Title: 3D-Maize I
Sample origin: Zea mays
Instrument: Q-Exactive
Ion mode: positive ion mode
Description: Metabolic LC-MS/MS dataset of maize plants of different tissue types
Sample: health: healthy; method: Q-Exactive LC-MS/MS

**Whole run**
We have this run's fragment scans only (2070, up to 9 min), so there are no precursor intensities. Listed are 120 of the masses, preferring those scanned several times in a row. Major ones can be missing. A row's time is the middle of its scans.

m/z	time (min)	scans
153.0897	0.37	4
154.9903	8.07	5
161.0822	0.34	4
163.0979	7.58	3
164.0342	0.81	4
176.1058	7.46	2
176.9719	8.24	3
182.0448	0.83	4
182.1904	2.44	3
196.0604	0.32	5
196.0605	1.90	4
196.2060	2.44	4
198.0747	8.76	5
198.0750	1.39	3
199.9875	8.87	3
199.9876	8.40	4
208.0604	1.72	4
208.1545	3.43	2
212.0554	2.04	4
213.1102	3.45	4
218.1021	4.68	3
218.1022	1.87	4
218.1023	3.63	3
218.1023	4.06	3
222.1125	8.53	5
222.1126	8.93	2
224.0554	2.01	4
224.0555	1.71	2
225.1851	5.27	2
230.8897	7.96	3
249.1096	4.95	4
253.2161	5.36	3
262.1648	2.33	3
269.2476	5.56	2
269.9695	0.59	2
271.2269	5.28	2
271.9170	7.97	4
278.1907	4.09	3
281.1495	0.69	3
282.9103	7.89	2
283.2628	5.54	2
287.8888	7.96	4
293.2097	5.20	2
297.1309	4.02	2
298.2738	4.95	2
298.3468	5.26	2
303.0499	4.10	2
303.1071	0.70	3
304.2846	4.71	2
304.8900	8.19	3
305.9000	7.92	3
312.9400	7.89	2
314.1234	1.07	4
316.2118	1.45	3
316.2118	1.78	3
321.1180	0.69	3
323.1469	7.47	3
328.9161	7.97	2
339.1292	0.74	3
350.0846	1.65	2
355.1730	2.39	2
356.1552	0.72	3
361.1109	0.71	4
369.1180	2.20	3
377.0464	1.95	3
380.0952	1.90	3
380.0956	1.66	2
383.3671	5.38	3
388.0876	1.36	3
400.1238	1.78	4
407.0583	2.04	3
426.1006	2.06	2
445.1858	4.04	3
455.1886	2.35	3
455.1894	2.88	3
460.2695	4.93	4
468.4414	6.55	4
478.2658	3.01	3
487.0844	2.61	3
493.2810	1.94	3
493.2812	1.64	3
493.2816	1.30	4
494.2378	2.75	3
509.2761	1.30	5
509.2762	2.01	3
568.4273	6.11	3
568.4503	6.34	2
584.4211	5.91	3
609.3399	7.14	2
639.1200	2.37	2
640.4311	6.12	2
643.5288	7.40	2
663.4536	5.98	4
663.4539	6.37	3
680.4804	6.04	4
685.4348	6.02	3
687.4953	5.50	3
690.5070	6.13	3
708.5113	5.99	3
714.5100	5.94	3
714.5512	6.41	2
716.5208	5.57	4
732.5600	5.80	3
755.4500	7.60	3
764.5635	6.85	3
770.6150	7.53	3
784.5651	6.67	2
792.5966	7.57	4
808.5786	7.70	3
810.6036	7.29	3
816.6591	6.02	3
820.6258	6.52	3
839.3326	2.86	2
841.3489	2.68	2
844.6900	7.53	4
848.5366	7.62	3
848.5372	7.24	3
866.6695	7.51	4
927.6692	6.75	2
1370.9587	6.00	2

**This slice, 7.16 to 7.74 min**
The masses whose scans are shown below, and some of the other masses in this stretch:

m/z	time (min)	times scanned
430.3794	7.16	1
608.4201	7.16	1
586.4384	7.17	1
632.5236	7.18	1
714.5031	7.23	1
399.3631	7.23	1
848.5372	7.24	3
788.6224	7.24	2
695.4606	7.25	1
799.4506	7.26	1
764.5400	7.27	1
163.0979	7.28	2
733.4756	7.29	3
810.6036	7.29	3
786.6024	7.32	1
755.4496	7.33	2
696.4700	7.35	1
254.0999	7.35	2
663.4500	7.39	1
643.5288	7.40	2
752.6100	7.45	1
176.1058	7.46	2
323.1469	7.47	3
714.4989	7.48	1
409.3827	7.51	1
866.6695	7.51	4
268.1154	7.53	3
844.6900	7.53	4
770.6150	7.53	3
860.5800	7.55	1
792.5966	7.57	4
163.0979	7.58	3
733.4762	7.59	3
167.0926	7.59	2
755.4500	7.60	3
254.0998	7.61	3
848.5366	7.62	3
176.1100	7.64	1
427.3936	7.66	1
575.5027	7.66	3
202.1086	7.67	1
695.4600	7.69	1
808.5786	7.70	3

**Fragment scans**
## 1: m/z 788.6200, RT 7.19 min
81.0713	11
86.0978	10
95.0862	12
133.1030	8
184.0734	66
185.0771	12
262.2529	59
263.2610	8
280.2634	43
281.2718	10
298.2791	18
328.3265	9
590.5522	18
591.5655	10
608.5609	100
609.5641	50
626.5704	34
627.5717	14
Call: Fragments are those of a phosphatidylcholine. Mass fits PC 36:1, C44H86NO8P, as [M+H]+.
Assigned peaks: 95.0862: C7H11+; 184.0734: C5H15NO4P+; 262.2529: C18H32N+; 280.2634: C18H34NO+; 590.5522: C38H72NO3+; 608.5609: C38H74NO4+

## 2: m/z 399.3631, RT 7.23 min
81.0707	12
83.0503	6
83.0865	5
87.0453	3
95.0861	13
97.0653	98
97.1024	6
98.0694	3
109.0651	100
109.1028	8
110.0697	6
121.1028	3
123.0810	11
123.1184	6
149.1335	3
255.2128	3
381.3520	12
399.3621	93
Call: [M+H]+ of C28H46O; best candidate, uncertain: campest-4-en-3-one, CC(C)C(C)CCC(C)C1CCC2C3CCC4=CC(=O)CCC4(C)C3CCC12C. Estimated probability 0.69.
Possible structures for C28H46O [M+H]+ (probability): campest-4-en-3-one, CC(C)C(C)CCC(C)C1CCC2C3CCC4=CC(=O)CCC4(C)C3CCC12C, p=0.69; CCC(C)CCCC(C)C1CCC2C3CCC4=CC(=O)CCC4(C)C3CCC12C, p=0.03; other, p=0.28
Assigned peaks: 81.0707: C6H9+; 83.0503: C5H7O+; 83.0865: C6H11+; 95.0861: C7H11+; 97.0653: C6H9O+; 97.1024: C7H13+; 109.0651: C7H9O+; 123.0810: C8H11O+; 381.3520: C28H45+ loss of H2O; 399.3621: precursor

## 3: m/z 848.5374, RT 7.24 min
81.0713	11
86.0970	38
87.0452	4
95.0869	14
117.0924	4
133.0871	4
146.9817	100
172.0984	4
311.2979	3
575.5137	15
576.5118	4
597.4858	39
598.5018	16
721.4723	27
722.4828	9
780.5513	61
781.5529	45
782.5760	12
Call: Best ion formula, uncertain: C45H80NNaO10P+. This ion alone may not settle the call. Estimated probability 0.62.
Assigned peaks: 86.0970: C5H12N+; 117.0924: C6H13O2+; 146.9817: C2H5NaO4P+; 172.0984: C8H14NO3+; 721.4723: C40H68NO8P+•

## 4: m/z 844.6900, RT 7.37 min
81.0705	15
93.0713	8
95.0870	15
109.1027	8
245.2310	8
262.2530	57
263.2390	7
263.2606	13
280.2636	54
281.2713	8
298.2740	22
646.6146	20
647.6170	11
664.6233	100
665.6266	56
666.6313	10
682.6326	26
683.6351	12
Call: Ion formula C48H94NO10+; adduct and structure open. Estimated probability 0.97.
Assigned peaks: 81.0705: C6H9+; 262.2530: C18H32N+; 280.2636: C18H34NO+; 298.2740: C18H36NO2+; 646.6146: C42H80NO3+; 647.6170: C46H79O+; 665.6266: C46H81O2+

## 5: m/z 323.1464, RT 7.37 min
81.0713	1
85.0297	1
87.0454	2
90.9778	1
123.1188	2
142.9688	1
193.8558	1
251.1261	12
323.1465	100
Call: Best ion formula, uncertain: C15H24NaO6+. Estimated probability 0.74.
Possible structures for C15H24O6 [M+Na]+ (probability): 2-[2-(2-prop-2-enoyloxypropoxy)propoxy]propyl prop-2-enoate, C=CC(=O)OCC(C)OCC(C)OCC(C)OC(=O)C=C, p=0.14; C=CC(=O)OC(C)COCC(C)OCC(C)OC(=O)C=C, p=0.04; other, p=0.82
Assigned peaks: 85.0297: C4H5O2+; 251.1261: C12H20NaO4+ loss of C3H4O2; 323.1465: precursor

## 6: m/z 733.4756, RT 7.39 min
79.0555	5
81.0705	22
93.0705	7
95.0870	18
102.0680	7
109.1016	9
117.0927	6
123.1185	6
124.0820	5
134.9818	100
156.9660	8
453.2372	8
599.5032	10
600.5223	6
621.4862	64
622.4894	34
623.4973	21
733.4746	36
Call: [M+Na]+ of C40H71O8P; a weak lead is CCCCCC=CCC=CCCCCCCCC(=O)OCC(COP(=O)(O)OC)OC(=O)CCCCCCCC=CCC=CCCCCC or something close to it. This scan alone may not settle the call. Estimated probability 0.57.
Assigned peaks: 79.0555: C6H7+; 81.0705: C6H9+; 93.0705: C7H9+; 109.1016: C8H13+; 134.9818: CH5NaO4P+; 156.9660: C3H3NaO4P+; 733.4746: precursor

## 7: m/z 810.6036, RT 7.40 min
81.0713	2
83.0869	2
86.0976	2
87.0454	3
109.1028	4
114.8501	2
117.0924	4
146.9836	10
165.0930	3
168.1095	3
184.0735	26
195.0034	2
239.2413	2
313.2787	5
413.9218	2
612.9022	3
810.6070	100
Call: This mass peaks at the same time as that of scan 1, and the two masses fit one molecule, C44H86NO8P, as [M+H]+ there and [M+Na]+ here. Without that clue: Lipid PC 38:4 (C46H84NO8P, [M+H]+); chains and positions are not fixed. This scan alone may not settle the call. Estimated probability 0.91.
Assigned peaks: 86.0976: C5H12N+; 117.0924: C6H13O2+; 184.0735: C5H15NO4P+; 313.2787: C22H35N+•; 810.6070: precursor

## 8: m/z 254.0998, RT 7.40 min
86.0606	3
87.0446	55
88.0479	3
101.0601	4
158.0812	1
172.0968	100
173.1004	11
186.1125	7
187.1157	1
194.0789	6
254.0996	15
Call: [M+Na]+ of C10H17NO5; best candidate, uncertain: 2-[acetyl(2-acetyloxyethyl)amino]ethyl acetate, CC(=O)OCCN(CCOC(C)=O)C(C)=O. Estimated probability 0.65. Class: Carboxylic acids and derivatives.
Possible structures for C10H17NO5 [M+Na]+ (probability): 2-[acetyl(2-acetyloxyethyl)amino]ethyl acetate, CC(=O)OCCN(CCOC(C)=O)C(C)=O, p=0.65; other, p=0.35
Assigned peaks: 87.0446: C4H7O2+; 101.0601: C5H9O2+; 172.0968: C8H14NO3+ loss of C2H3NaO2; 186.1125: C9H16NO3+ loss of CHNaO2; 194.0789: C8H13NNaO3+ loss of C2H4O2; 254.0996: precursor

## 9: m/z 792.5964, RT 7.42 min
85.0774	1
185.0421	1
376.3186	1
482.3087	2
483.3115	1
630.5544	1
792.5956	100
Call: Ion C44H83NNaO9+, likely [M+Na]+ of C44H83NO9; structure open. Estimated probability 0.89. Class: Sphingolipids.
Assigned peaks: 185.0421: C6H10NaO5+; 376.3186: C22H43NNaO2+; 482.3087: C24H45NNaO7+; 792.5956: precursor

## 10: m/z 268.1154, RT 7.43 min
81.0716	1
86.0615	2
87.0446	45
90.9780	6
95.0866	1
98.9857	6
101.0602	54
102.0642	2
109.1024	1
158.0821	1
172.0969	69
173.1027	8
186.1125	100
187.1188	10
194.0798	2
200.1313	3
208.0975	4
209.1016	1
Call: Ion C11H19NNaO5+, likely [M+Na]+ of C11H19NO5; structure open. Estimated probability 0.81. Class: Carboxylic acids and derivatives. This ion alone may not settle the call.
Assigned peaks: 87.0446: C4H7O2+; 101.0602: C5H9O2+; 172.0969: C8H14NO3+ loss of C3H5NaO2; 186.1125: C9H16NO3+ loss of C2H3NaO2

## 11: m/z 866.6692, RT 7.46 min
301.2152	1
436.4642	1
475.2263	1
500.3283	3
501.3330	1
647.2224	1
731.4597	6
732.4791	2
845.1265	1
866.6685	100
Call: Best ion formula, uncertain: C48H93NNaO10+. This scan alone may not settle the call.

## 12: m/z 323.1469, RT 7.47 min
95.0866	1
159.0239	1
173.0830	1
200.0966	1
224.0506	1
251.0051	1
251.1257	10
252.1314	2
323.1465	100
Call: Best ion formula, uncertain: C15H24NaO6+. This scan alone may not settle the call. Estimated probability 0.88.
Assigned peaks: 95.0866: C7H11+; 251.1257: C12H20NaO4+ loss of C3H4O2; 323.1465: precursor

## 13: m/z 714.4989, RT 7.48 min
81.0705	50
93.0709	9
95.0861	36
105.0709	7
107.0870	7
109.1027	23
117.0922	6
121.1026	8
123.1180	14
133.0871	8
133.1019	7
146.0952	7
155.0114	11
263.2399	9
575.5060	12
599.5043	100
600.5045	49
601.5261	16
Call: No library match. No confident formula. By mass alone: 133.1019 C10H13+, 105.0709 C8H9+, 95.0861 C7H11+, 81.0705 C6H9+.

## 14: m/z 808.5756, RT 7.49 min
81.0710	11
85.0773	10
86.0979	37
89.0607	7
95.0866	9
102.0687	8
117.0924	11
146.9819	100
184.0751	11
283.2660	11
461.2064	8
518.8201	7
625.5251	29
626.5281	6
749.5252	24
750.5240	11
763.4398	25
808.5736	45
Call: Best ion formula, uncertain: C44H82NNaO8P+. What was isolated is the M+2 isotope of that ion.

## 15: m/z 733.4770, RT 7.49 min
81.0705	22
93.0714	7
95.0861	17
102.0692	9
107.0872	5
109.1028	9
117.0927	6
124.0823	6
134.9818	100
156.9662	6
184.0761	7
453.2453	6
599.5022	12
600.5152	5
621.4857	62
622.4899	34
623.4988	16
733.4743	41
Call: [M+Na]+ of C40H71O8P; a weak lead is CCCCCC=CCC=CCCCCCCCC(=O)OCC(COP(=O)(O)OC)OC(=O)CCCCCCCC=CCC=CCCCCC or something close to it. This scan alone may not settle the call. Estimated probability 0.58.
Assigned peaks: 81.0705: C6H9+; 95.0861: C7H11+; 134.9818: CH5NaO4P+; 156.9662: C3H3NaO4P+; 599.5022: C37H68NaO4+; 733.4743: precursor

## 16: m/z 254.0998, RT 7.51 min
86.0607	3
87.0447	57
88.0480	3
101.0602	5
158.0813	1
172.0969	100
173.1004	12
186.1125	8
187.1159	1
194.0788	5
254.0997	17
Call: [M+Na]+ of C10H17NO5; best candidate, uncertain: 2-[acetyl(2-acetyloxyethyl)amino]ethyl acetate, CC(=O)OCCN(CCOC(C)=O)C(C)=O. Estimated probability 0.65. Class: Carboxylic acids and derivatives.
Possible structures for C10H17NO5 [M+Na]+ (probability): 2-[acetyl(2-acetyloxyethyl)amino]ethyl acetate, CC(=O)OCCN(CCOC(C)=O)C(C)=O, p=0.65; other, p=0.35
Assigned peaks: 87.0447: C4H7O2+; 101.0602: C5H9O2+; 172.0969: C8H14NO3+ loss of C2H3NaO2; 186.1125: C9H16NO3+ loss of CHNaO2; 194.0788: C8H13NNaO3+ loss of C2H4O2; 254.0997: precursor

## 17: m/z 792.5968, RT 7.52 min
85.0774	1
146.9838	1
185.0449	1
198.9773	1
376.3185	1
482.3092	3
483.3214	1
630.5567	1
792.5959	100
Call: Ion C44H83NNaO9+, likely [M+Na]+ of C44H83NO9; structure open. Estimated probability 0.89. Class: Sphingolipids.
Assigned peaks: 185.0449: C8H9O5+; 376.3185: C22H43NNaO2+; 482.3092: C24H45NNaO7+; 483.3214: C26H45NO7+•; 792.5959: precursor

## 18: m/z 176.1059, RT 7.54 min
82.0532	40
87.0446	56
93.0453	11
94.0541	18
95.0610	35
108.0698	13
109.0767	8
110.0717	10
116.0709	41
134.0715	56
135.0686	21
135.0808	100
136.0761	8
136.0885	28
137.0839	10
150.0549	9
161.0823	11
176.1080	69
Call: Best ion formula, uncertain: C11H14NO+.

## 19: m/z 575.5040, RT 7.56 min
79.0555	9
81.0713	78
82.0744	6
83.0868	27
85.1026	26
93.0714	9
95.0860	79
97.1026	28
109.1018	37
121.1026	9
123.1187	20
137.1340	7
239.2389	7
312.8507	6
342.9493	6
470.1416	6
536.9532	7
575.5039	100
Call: Best ion formula, uncertain: C37H67O4+. This scan alone may not settle the call.

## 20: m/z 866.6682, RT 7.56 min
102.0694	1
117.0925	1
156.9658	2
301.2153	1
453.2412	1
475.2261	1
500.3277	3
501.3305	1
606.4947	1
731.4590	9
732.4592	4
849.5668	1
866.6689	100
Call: Best ion formula, uncertain: C48H93NNaO10+. This scan alone may not settle the call.

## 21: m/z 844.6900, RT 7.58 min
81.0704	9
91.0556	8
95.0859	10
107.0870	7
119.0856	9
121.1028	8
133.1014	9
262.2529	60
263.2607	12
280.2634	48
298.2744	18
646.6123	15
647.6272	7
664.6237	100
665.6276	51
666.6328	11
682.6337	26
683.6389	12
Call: Tentatively the lipid HexCer 42:1;O4 (C48H93NO10, [M+H]+). Estimated probability 0.61.
Assigned peaks: 81.0704: C6H9+; 95.0859: C7H11+; 119.0856: C9H11+; 133.1014: C10H13+; 262.2529: C18H32N+; 280.2634: C18H34NO+; 298.2744: C18H36NO2+; 664.6237: C42H82NO4+; 665.6276: C46H81O2+

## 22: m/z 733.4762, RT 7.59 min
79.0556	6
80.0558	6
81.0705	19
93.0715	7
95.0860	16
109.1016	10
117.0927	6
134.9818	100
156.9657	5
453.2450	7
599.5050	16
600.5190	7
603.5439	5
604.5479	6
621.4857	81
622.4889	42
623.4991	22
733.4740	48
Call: [M+Na]+ of C40H71O8P; a weak lead is CCCCCC=CCC=CCCCCCCCC(=O)OCC(COP(=O)(O)OC)OC(=O)CCCCCCCC=CCC=CCCCCC or something close to it. This scan alone may not settle the call. Estimated probability 0.57.
Assigned peaks: 81.0705: C6H9+; 95.0860: C7H11+; 109.1016: C8H13+; 134.9818: CH5NaO4P+; 156.9657: C3H3NaO4P+; 733.4740: precursor

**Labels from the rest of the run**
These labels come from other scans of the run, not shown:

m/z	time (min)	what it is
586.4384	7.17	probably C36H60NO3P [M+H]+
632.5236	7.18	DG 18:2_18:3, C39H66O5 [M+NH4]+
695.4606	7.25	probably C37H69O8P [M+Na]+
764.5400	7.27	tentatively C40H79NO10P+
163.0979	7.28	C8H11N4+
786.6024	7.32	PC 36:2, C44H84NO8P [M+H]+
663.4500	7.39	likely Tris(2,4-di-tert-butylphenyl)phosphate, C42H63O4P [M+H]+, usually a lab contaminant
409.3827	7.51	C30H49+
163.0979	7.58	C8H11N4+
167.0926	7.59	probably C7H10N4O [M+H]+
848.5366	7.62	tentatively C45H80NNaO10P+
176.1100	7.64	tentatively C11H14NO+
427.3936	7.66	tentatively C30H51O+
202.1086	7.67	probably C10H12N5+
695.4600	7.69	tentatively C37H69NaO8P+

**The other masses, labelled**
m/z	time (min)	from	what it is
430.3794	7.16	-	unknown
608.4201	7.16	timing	probably [M+Na]+ of the molecule that gives 586.4384 (C36H60NO3P)
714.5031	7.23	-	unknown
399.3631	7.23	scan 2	tentatively campest-4-en-3-one, C28H46O [M+H]+
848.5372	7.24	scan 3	tentatively C45H80NNaO10P+
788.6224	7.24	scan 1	PC 36:1, C44H86NO8P [M+H]+
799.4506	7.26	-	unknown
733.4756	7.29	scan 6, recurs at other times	tentatively CCCCCC=CCC=CCCCCCCCC(=O)OCC(COP(=O)(O)OC)OC(=O)CCCCCCCC=CCC=CCCCCC or an isomer, C40H71O8P [M+Na]+ (perhaps background, or a peak's tail)
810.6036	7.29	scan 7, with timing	likely PC 38:4, C46H84NO8P [M+H]+, though it may just be [M+Na]+ of the molecule that gives 788.6224 (PC 36:1)
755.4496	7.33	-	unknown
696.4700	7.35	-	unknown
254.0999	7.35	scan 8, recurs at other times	tentatively 2-[acetyl(2-acetyloxyethyl)amino]ethyl acetate, C10H17NO5 [M+Na]+, usually a lab contaminant (perhaps background, or a peak's tail)
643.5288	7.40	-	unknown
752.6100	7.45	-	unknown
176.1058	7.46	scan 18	tentatively C11H14NO+
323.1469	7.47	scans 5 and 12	tentatively C15H24NaO6+
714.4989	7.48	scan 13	unknown
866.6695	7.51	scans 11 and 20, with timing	probably [M+Na]+ of the molecule that gives 844.6900 (tentatively HexCer 42:1;O4)
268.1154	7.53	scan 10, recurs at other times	probably C11H19NO5 [M+Na]+ (perhaps background, or a peak's tail)
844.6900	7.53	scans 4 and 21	tentatively HexCer 42:1;O4, C48H93NO10 [M+H]+
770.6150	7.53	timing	probably [M+H]+ of the molecule that gives 792.5966 (C44H83NO9)
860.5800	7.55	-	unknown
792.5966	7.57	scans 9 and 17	probably C44H83NO9 [M+Na]+
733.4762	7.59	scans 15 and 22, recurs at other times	tentatively CCCCCC=CCC=CCCCCCCCC(=O)OCC(COP(=O)(O)OC)OC(=O)CCCCCCCC=CCC=CCCCCC or an isomer, C40H71O8P [M+Na]+ (perhaps background, or a peak's tail)
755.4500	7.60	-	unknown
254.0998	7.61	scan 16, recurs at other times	tentatively 2-[acetyl(2-acetyloxyethyl)amino]ethyl acetate, C10H17NO5 [M+Na]+, usually a lab contaminant (perhaps background, or a peak's tail)
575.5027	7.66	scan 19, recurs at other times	tentatively C37H67O4+ (perhaps background, or a peak's tail)
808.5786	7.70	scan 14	perhaps an isotope peak of C44H82NNaO8P+

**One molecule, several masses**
- At 7.17 min, 2 masses probably come from one molecule, C36H60NO3P: 586.4384 [M+H]+ and 608.4201 [M+Na]+.
- At 7.53 min, 2 masses probably come from one molecule, tentatively HexCer 42:1;O4 (C48H93NO10): 844.6900 [M+H]+ and 866.6695 [M+Na]+.
- At 7.57 min, 2 masses probably come from one molecule, C44H83NO9: 792.5966 [M+Na]+ and 770.6150 [M+H]+.